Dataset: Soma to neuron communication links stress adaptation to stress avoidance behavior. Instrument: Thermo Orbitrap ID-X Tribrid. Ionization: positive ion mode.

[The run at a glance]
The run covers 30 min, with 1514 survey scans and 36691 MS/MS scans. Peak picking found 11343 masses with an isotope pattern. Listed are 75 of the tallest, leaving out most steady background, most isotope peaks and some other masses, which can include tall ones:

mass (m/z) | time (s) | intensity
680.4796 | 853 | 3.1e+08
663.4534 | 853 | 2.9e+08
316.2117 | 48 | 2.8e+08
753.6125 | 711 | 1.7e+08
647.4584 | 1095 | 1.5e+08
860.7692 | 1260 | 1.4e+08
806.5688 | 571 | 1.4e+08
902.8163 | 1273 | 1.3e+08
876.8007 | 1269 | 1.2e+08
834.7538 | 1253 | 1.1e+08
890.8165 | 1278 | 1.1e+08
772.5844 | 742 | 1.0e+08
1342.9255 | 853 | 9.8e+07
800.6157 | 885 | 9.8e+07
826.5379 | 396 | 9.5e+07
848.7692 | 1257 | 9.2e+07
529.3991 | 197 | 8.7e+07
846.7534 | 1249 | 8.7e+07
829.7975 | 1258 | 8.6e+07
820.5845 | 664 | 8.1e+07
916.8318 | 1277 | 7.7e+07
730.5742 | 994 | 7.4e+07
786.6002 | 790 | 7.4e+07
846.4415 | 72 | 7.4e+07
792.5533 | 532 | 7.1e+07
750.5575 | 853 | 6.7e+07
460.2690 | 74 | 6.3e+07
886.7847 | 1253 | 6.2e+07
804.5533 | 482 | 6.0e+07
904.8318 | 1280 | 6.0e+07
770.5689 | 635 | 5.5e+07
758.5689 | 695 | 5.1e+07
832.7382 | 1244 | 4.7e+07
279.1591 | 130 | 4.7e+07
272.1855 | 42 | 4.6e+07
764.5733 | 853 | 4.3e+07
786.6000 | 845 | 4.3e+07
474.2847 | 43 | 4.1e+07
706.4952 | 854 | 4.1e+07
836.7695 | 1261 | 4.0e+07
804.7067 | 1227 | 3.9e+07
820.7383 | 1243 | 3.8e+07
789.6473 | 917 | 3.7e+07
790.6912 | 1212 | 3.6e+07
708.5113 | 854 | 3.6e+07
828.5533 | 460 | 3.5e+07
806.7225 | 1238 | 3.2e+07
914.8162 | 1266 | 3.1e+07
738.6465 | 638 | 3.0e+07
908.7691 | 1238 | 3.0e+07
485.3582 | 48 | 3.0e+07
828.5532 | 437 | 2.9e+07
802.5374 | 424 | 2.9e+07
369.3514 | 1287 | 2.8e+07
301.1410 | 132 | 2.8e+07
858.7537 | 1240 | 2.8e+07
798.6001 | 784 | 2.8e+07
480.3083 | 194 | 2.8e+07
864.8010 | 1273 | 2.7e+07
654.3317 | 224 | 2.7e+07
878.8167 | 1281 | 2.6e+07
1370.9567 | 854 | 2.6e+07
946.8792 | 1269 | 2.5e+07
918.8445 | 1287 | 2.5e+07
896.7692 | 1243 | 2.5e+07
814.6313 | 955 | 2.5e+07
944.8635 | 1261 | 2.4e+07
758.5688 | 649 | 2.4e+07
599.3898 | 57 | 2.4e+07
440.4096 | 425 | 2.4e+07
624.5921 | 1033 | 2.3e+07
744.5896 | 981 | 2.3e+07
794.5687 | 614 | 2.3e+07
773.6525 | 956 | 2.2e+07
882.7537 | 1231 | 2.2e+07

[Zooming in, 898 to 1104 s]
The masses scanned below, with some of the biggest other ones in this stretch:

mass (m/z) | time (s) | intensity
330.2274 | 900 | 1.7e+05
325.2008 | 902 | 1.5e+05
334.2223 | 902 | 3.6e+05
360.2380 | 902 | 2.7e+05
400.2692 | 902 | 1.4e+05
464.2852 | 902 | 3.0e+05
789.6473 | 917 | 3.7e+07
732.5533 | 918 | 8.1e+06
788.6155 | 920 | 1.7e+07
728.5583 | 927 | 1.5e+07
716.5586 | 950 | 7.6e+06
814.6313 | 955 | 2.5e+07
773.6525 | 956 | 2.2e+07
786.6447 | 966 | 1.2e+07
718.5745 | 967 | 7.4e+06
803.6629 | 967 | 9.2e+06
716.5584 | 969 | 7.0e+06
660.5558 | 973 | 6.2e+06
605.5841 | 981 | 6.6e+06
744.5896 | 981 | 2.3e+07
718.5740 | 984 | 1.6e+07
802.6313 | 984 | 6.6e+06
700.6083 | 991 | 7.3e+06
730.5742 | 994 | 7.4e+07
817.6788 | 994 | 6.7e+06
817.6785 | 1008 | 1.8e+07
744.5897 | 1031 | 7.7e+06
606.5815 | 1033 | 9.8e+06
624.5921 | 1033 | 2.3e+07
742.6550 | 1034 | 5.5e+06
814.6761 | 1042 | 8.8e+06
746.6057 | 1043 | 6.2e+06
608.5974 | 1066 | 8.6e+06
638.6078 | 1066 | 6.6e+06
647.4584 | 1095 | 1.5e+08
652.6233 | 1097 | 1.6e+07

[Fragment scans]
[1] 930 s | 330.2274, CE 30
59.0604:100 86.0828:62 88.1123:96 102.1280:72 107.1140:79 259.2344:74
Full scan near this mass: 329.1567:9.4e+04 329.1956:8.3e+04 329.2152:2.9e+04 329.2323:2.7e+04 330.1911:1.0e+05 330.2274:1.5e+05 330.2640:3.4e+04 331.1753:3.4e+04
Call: Tentative composition C17H32NO5+. Much of the strong signal is not assigned to this ion. The spectrum may be mixed.

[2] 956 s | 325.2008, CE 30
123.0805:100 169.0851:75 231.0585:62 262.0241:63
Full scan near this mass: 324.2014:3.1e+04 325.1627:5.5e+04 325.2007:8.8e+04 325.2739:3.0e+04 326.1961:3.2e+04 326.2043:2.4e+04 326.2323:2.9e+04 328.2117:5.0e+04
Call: Tentative composition C18H29O5+.
Fragment ions:
m/z 123.0805 C8H11O+
m/z 169.0851 C9H13O3+ loss of C9H16O2

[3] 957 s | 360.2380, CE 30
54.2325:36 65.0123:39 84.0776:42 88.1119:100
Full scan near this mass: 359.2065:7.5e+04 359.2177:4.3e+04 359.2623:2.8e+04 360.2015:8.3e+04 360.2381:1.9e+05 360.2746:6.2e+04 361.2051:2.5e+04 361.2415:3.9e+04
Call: Tentative composition C18H34NO6+. Another ion of the same compound would help confirm this.

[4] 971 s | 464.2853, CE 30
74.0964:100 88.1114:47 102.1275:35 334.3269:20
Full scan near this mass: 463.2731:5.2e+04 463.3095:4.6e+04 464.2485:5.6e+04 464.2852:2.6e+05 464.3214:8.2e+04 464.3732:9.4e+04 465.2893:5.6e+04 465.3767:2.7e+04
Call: Tentative composition C22H42NO9+. Another ion of the same compound would help confirm this. The spectrum may be mixed.
Fragment ions:
m/z 74.0964 C4H12N+
m/z 88.1114 C5H14N+
m/z 102.1275 C6H16N+

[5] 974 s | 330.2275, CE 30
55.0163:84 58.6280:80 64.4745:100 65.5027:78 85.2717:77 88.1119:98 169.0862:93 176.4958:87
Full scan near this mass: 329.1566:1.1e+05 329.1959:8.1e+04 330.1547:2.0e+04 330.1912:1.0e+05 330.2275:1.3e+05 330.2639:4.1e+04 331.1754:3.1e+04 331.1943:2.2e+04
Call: Tentative composition C17H32NO5+. Much of the strong signal is not assigned to this ion. The spectrum may be mixed.

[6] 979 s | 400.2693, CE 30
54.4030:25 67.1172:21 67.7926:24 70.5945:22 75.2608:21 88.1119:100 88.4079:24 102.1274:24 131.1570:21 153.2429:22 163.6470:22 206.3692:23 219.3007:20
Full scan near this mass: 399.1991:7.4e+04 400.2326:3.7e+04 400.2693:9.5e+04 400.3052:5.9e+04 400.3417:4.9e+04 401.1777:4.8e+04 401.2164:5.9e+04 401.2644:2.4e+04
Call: Tentative composition C21H38NO6+. Another ion of the same compound would help confirm this. Much of the strong signal is not assigned to this ion. The spectrum may be mixed.

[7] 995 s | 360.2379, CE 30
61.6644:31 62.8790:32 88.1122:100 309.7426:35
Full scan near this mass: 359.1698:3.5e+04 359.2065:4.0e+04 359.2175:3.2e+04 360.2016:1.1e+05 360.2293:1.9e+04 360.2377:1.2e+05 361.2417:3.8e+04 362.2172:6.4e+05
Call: Tentative composition C18H34NO6+. A better scan would help confirm this. The spectrum may be mixed.
Fragment ions:
m/z 88.1122 C5H14N+

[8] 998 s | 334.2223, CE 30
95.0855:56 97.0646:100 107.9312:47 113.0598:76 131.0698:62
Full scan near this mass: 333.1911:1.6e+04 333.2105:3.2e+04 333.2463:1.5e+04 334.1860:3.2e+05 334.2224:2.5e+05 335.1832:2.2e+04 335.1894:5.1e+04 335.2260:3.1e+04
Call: Tentative composition C16H32NO6+. The spectrum may be mixed.
Fragment ions:
m/z 95.0855 C7H11+
m/z 97.0646 C6H9O+
m/z 113.0598 C6H9O2+
m/z 131.0698 C6H11O3+

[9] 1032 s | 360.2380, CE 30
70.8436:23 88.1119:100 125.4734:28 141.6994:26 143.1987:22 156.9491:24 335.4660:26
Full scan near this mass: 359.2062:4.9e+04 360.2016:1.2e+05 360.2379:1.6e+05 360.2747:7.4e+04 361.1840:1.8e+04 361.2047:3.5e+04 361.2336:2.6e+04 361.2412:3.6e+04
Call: Tentative composition C18H34NO6+. Another ion of the same compound would help confirm this. Much of the strong signal is not assigned to this ion. The spectrum may be mixed.

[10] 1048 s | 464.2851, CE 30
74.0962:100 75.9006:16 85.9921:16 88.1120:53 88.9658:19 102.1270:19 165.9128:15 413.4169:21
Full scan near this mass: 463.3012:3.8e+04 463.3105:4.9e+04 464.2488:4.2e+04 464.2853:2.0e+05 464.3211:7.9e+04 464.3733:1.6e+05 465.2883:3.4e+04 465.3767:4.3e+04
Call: Tentative composition C22H42NO9+. Another ion of the same compound would help confirm this. The spectrum may be mixed.
Fragment ions:
m/z 74.0962 C4H12N+
m/z 88.1120 C5H14N+
m/z 102.1270 C6H16N+

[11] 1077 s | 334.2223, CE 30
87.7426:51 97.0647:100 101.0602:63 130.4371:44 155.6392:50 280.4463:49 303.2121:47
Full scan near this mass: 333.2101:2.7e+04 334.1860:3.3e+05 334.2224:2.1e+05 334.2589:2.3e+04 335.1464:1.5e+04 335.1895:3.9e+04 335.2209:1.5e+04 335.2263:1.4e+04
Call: Tentative composition C16H32NO6+. Much of the strong signal is not assigned to this ion. The spectrum may be mixed.

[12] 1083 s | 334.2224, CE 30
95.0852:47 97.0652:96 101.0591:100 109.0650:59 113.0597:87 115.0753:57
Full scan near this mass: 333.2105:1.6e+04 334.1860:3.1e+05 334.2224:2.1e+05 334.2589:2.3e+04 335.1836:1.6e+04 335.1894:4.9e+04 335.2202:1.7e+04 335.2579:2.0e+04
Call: C16H32NO6+; most likely C16H28O6 as [M+NH4]+. No structure assigned. The spectrum may be mixed.
Fragment ions:
m/z 95.0852 C7H11+
m/z 97.0652 C6H9O+
m/z 101.0591 C5H9O2+
m/z 109.0650 C7H9O+
m/z 113.0597 C6H9O2+
m/z 115.0753 C6H11O2+

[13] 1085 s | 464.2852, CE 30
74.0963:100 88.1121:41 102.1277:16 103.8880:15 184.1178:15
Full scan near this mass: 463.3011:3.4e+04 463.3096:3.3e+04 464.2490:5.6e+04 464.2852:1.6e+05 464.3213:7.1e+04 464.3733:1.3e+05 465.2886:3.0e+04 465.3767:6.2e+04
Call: Tentative composition C22H42NO9+. Another ion of the same compound would help confirm this. The spectrum may be mixed.
Fragment ions:
m/z 74.0963 C4H12N+
m/z 88.1121 C5H14N+
m/z 102.1277 C6H16N+

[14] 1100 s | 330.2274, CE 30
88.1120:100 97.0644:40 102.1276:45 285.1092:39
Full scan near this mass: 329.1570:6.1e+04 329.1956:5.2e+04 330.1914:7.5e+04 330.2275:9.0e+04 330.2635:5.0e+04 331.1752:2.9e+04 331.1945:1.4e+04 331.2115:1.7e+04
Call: The ion is C17H32NO5+.
Fragment ions:
m/z 88.1120 C5H14N+
m/z 97.0644 C6H9O+
m/z 102.1276 C6H16N+

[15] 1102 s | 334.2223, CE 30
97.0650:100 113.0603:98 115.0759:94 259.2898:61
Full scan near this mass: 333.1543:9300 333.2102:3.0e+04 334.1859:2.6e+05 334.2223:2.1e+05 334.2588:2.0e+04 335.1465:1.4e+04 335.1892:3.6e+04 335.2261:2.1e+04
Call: The ion is C16H32NO6+.
Fragment ions:
m/z 97.0650 C6H9O+
m/z 113.0603 C6H9O2+
m/z 115.0759 C6H11O2+

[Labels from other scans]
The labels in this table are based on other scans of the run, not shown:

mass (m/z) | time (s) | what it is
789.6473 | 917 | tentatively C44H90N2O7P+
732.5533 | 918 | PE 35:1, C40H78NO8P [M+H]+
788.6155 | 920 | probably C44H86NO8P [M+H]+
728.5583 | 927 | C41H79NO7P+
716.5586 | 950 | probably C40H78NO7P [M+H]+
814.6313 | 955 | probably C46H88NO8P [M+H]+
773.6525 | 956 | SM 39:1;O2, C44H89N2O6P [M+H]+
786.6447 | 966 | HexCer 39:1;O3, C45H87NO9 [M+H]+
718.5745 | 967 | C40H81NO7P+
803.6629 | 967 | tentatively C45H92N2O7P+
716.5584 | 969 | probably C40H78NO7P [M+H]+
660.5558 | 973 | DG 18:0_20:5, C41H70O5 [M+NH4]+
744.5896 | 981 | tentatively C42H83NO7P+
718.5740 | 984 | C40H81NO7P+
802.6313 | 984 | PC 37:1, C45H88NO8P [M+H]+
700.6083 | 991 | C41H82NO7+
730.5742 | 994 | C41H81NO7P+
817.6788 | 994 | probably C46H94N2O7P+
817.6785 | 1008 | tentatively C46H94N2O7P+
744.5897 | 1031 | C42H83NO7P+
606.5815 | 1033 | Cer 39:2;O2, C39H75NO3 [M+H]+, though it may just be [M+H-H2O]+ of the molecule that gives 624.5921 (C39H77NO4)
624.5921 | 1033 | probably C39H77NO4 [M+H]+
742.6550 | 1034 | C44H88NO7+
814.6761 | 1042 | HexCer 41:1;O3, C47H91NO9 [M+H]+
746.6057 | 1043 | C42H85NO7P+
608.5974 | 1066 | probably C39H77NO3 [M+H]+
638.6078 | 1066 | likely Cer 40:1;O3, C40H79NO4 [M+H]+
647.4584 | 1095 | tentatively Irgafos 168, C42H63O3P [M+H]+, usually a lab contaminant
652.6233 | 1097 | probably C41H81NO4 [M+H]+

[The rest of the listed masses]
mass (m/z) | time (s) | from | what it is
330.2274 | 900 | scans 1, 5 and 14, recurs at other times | tentatively C17H32NO5+ (the spectrum may be mixed) (perhaps background, or a peak's tail)
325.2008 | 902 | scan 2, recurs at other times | tentatively C18H29O5+ (perhaps background, or a peak's tail)
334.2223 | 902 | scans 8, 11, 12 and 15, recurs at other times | probably C16H28O6 [M+NH4]+ (the spectrum may be mixed) (perhaps background, or a peak's tail)
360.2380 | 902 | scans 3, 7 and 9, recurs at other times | tentatively C18H34NO6+ (perhaps background, or a peak's tail)
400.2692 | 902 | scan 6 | tentatively C21H38NO6+ (the spectrum may be mixed)
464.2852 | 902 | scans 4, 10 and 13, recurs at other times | tentatively C22H42NO9+ (the spectrum may be mixed) (perhaps background, or a peak's tail)
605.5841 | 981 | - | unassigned